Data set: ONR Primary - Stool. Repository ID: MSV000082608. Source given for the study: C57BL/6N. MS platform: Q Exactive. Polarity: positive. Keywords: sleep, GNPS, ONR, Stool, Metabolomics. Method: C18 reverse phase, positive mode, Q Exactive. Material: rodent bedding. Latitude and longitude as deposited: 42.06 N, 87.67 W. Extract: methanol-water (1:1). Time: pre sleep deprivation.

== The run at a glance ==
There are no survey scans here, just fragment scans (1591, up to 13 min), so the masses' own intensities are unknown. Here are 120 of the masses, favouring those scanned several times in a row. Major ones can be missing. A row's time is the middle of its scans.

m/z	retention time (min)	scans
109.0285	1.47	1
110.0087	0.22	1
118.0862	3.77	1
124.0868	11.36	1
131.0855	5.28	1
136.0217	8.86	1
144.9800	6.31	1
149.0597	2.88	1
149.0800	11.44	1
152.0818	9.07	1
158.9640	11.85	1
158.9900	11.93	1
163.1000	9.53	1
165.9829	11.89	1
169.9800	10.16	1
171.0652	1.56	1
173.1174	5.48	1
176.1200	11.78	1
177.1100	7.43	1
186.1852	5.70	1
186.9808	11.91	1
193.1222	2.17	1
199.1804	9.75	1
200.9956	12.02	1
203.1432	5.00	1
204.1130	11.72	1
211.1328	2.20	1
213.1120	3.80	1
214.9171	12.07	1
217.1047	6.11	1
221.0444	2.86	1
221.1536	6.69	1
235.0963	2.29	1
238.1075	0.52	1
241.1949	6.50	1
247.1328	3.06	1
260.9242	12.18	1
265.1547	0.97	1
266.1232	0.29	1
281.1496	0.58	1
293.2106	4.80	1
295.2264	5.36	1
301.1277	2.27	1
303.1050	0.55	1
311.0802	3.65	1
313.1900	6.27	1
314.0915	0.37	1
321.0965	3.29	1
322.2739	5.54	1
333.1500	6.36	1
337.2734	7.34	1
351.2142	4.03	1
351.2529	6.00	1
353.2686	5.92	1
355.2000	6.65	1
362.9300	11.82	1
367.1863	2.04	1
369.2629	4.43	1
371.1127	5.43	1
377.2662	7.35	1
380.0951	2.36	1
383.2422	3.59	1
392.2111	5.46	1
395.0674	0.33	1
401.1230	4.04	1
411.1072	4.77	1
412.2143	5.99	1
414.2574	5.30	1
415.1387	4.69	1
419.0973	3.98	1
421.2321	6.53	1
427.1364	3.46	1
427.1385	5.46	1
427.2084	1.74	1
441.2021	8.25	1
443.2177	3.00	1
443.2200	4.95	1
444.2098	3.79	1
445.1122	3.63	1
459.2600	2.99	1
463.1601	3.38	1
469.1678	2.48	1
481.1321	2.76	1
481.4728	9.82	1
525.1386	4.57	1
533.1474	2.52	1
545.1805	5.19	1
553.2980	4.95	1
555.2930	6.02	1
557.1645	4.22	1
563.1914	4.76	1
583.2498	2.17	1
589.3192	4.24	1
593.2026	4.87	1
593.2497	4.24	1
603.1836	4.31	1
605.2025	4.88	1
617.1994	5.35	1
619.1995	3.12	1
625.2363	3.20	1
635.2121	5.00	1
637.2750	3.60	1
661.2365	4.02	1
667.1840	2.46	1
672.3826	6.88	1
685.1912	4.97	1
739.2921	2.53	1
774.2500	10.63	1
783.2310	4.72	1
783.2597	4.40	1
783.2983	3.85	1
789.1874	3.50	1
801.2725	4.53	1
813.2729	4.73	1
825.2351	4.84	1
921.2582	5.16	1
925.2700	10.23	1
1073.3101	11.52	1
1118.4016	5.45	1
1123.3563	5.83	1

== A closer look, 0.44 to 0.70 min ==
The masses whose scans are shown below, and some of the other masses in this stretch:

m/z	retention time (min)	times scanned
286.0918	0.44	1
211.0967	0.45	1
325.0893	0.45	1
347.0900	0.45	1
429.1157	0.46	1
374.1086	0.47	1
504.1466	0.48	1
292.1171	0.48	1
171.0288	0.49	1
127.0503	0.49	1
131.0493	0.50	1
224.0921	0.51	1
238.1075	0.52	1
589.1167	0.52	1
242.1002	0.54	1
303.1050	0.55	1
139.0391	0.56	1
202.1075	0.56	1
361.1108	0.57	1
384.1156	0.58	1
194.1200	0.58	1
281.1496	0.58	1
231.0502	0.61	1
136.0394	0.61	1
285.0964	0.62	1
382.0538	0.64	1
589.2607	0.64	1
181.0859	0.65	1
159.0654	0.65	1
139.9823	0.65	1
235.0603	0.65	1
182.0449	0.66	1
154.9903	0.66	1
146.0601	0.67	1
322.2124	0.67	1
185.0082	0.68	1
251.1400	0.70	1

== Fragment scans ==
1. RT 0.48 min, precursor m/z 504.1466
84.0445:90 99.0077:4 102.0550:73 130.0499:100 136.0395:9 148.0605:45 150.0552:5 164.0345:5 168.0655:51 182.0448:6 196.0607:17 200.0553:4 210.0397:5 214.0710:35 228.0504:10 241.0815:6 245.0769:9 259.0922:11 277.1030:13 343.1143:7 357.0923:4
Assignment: C19H26N3O13+; most likely C19H25N3O13 as [M+H]+. No structure assigned. Class: Carboxylic acids and derivatives.
Peak assignments:
- 84.0445 C4H6NO+
- 99.0077 C4H3O3+
- 102.0550 C4H8NO2+
- 130.0499 C5H8NO3+
- 136.0395 C7H6NO2+
- 148.0605 C5H10NO4+
- 150.0552 C8H8NO2+
- 164.0345 C8H6NO3+
- 168.0655 C8H10NO3+
- 182.0448 C8H8NO4+
- 196.0607 C9H10NO4+
- 200.0553 C8H10NO5+
- 210.0397 C9H8NO5+
- 214.0710 C9H12NO5+
- 228.0504 C9H10NO6+
- 241.0815 C10H13N2O5+
- 245.0769 C9H13N2O6+
- 259.0922 C10H15N2O6+
- 277.1030 C10H17N2O7+
- 343.1143 C14H19N2O8+
- 357.0923 C14H17N2O9+
Structure candidates for C19H25N3O13 [M+H]+, most likely first:
- O=C(O)C=CC(=O)NC(CCC(=O)NC(CCC(=O)NC(CCC(=O)O)C(=O)O)C(=O)O)C(=O)O (in silico): 18%
- something else: 82%

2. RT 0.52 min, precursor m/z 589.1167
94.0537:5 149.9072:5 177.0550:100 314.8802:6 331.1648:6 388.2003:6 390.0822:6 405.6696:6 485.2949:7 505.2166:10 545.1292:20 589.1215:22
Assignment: C22H30KO16+; most likely C22H30O16 as [M+K]+. No structure assigned. Class: Organooxygen compounds. This ion alone may not settle the call.
Peak assignments:
- 177.0550 C10H9O3+
- 545.1292 C21H30KO14+ loss of CO2
- 589.1215 precursor

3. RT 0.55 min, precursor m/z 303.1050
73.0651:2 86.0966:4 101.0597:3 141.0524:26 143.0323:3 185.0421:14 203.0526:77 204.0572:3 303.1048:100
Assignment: C11H20NaO8+; most likely C11H20O8 as [M+Na]+. No structure assigned.
Peak assignments:
- 141.0524 C5H10NaO3+
- 185.0421 C6H10NaO5+
- 203.0526 C6H12NaO6+
- 303.1048 precursor

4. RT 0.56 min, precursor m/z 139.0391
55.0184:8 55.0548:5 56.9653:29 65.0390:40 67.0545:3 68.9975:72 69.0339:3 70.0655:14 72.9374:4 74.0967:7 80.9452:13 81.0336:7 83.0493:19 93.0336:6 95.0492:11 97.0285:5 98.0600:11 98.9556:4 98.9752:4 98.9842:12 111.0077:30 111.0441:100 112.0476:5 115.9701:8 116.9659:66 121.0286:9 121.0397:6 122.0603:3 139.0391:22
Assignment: Precursor loses CO to 111.0441, C2H4 to 111.0077, CO2 to 95.0492, C2H2O3 to 65.0390. By mass alone: 111.0441 C6H7O2+, 111.0077 C5H3O3+, 95.0492 C6H7O+, 93.0336 C6H5O+, 83.0493 C5H7O+, 81.0336 C5H5O+, 65.0390 C5H5+, 55.0184 C3H3O+.

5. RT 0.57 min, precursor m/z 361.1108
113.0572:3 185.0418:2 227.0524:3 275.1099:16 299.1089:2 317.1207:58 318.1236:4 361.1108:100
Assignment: C13H22NaO10+; most likely C13H22O10 as [M+Na]+. No structure assigned.
Peak assignments:
- 113.0572 C4H10NaO2+
- 227.0524 C8H12NaO6+
- 275.1099 C10H20NaO7+ loss of C3H2O3
- 317.1207 C12H22NaO8+ loss of CO2
- 361.1108 precursor

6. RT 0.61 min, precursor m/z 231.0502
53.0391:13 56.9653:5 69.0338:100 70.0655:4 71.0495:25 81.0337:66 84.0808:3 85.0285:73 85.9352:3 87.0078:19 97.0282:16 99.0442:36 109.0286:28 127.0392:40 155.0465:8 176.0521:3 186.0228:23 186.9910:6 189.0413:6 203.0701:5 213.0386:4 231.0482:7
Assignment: The ion is C9H11O7+.
Peak assignments:
- 53.0391 C4H5+
- 69.0338 C4H5O+
- 71.0495 C4H7O+
- 81.0337 C5H5O+
- 85.0285 C4H5O2+
- 87.0078 C3H3O3+
- 97.0282 C5H5O2+
- 99.0442 C5H7O2+
- 109.0286 C6H5O2+
- 127.0392 C6H7O3+
- 213.0386 C9H9O6+ loss of H2O
- 231.0482 precursor

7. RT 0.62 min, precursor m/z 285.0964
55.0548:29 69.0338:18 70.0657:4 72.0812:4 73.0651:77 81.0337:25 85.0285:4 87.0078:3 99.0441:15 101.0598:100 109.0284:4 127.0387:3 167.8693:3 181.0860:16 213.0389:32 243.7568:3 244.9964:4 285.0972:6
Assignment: Ion formula probably C13H17O7+. This ion alone may not settle the call.
Peak assignments:
- 55.0548 C4H7+
- 69.0338 C4H5O+
- 73.0651 C4H9O+
- 81.0337 C5H5O+
- 85.0285 C4H5O2+
- 99.0441 C5H7O2+
- 101.0598 C5H9O2+
- 109.0284 C6H5O2+
- 181.0860 C10H13O3+
- 213.0389 C9H9O6+ loss of C4H8O
- 285.0972 precursor

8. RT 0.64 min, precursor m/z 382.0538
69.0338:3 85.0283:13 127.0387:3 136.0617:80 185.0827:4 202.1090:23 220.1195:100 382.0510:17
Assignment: By mass alone: 136.0617 C5H6N5+, 85.0283 C4H5O2+. Formula candidates: C11H14N5NaO7P+ 0.12.

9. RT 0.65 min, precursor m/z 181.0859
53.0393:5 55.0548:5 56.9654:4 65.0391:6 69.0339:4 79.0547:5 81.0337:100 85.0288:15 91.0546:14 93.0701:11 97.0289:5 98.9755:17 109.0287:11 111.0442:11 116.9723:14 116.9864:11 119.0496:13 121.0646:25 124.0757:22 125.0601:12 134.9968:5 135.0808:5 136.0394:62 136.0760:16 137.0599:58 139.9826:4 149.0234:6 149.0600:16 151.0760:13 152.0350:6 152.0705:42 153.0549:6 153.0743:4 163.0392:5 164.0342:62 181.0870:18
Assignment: C10H13O3+; most likely C10H12O3 as [M+H]+. No structure assigned.
Peak assignments:
- 53.0393 C4H5+
- 55.0548 C4H7+
- 65.0391 C5H5+
- 69.0339 C4H5O+
- 79.0547 C6H7+
- 81.0337 C5H5O+
- 85.0288 C4H5O2+ loss of C6H8O
- 91.0546 C7H7+ loss of C3H6O3
- 93.0701 C7H9+ loss of C3H4O3
- 97.0289 C5H5O2+ loss of C5H8O
- 109.0287 C6H5O2+ loss of C4H8O
- 111.0442 C6H7O2+ loss of C4H6O
- 119.0496 C8H7O+ loss of C2H6O2
- 121.0646 C8H9O+ loss of C2H4O2
- 125.0601 C7H9O2+ loss of C3H4O
- 135.0808 C9H11O+ loss of CH2O2
- 137.0599 C8H9O2+ loss of C2H4O
- 149.0600 C9H9O2+ loss of CH4O
- 151.0760 C9H11O2+ loss of CH2O
- 153.0549 C8H9O3+ loss of C2H4
- 181.0870 precursor
Structure candidates for C10H12O3 [M+H]+, most likely first:
- Coniferyl alcohol, COc1cc(C=CCO)ccc1O: 18%
- something else: 82%

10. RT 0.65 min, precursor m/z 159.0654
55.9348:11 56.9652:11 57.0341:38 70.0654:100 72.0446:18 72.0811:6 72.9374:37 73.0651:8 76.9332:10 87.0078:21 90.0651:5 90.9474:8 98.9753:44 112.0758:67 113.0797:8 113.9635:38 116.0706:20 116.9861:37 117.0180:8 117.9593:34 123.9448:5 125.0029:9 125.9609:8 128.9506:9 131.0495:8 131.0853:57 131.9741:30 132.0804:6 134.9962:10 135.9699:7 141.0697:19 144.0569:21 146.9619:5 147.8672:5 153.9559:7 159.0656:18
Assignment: By mass alone: 87.0078 C3H3O3+, 73.0651 C4H9O+, 57.0341 C3H5O+.

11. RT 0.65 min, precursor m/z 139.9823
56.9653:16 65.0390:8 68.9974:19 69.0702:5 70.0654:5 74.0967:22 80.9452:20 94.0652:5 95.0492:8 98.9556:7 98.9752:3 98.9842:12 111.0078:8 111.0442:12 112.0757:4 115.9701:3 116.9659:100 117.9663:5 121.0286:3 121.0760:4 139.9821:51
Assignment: Likely inorganic or metal-containing ion. This scan alone may not settle the call.

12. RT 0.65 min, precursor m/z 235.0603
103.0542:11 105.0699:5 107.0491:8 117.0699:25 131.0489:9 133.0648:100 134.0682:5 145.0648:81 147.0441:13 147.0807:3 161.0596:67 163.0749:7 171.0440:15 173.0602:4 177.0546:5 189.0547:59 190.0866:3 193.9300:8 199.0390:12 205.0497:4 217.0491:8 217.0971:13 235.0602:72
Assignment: C12H11O5+; most likely C12H10O5 as [M+H]+. No structure assigned.
Peak assignments:
- 103.0542 C8H7+
- 105.0699 C8H9+
- 107.0491 C7H7O+
- 117.0699 C9H9+
- 131.0489 C9H7O+
- 133.0648 C9H9O+
- 145.0648 C10H9O+ loss of C2H2O4
- 147.0441 C9H7O2+ loss of C3H4O3
- 161.0596 C10H9O2+ loss of C2H2O3
- 163.0749 C10H11O2+ loss of C2O3
- 171.0440 C11H7O2+ loss of CH2O2 + H2O
- 173.0602 C11H9O2+ loss of CH2O3
- 177.0546 C10H9O3+ loss of C2H2O2
- 189.0547 C11H9O3+ loss of CH2O2
- 199.0390 C12H7O3+ loss of 2 H2O
- 217.0491 C12H9O4+ loss of H2O
- 235.0602 precursor

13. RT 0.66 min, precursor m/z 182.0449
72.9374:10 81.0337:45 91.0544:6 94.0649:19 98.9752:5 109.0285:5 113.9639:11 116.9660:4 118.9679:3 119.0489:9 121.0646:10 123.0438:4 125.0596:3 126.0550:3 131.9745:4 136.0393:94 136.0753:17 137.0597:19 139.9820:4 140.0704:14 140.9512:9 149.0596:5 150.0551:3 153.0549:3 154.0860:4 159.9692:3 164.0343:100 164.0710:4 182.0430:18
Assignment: C8H8NO4+; most likely C8H7NO4 as [M+H]+. No structure assigned.
Peak assignments:
- 81.0337 C5H5O+
- 91.0544 C7H7+ loss of CHNO4
- 94.0649 C6H8N+ loss of C2O4
- 109.0285 C6H5O2+ loss of C2H3NO2
- 123.0438 C7H7O2+ loss of CHNO2
- 136.0393 C7H6NO2+ loss of CH2O2
- 164.0343 C8H6NO3+ loss of H2O
- 182.0430 precursor
Structure candidates for C8H7NO4 [M+H]+, most likely first:
- O=C1Nc2ccc(O)cc2OC1O: 10%
- DIBOA, O=C1C(O)Oc2ccccc2N1O: 4%
- something else: 86%

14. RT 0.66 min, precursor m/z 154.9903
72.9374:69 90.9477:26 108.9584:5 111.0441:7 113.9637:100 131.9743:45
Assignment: Likely inorganic or metal-containing ion.

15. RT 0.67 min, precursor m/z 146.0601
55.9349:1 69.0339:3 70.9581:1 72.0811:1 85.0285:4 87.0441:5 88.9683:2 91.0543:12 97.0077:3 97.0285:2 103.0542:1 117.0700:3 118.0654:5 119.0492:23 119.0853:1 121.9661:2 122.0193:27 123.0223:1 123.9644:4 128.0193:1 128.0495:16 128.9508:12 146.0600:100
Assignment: The ion is C9H8NO+.
Peak assignments:
- 69.0339 C4H5O+ loss of C5H3N
- 91.0543 C7H7+ loss of C2HNO
- 118.0654 C8H8N+ loss of CO
- 119.0492 C8H7O+ loss of HCN
- 128.0495 C9H6N+ loss of H2O
- 146.0600 precursor

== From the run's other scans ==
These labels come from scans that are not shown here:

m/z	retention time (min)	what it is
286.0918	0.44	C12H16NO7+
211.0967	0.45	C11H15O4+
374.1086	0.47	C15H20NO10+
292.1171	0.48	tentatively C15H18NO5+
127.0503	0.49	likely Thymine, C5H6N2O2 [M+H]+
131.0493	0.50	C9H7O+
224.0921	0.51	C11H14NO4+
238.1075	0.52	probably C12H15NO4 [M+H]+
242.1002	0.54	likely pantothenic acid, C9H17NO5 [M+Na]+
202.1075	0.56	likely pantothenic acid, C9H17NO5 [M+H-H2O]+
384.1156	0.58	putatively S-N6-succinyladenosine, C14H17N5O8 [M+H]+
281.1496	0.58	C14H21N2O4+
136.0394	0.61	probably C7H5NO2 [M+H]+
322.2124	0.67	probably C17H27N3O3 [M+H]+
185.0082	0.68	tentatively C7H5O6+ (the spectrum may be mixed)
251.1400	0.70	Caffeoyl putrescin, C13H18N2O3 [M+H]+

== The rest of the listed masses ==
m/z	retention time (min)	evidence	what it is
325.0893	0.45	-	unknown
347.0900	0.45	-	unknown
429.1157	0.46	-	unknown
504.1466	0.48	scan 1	probably C19H25N3O13 [M+H]+
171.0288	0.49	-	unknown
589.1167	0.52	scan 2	probably C22H30O16 [M+K]+
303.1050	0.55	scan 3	probably C11H20O8 [M+Na]+
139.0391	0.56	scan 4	unknown
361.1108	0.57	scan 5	probably C13H22O10 [M+Na]+
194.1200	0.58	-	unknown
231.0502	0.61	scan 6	C9H11O7+
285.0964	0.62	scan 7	tentatively C13H17O7+
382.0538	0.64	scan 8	unknown
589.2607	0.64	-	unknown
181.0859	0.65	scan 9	probably C10H12O3 [M+H]+
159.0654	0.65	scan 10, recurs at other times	unknown (perhaps background, or a peak's tail)
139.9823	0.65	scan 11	probably an inorganic or metal-containing ion
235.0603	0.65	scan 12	probably C12H10O5 [M+H]+
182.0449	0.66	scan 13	probably C8H7NO4 [M+H]+
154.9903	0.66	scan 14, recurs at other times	probably an inorganic or metal-containing ion (perhaps background, or a peak's tail)
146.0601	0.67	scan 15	C9H8NO+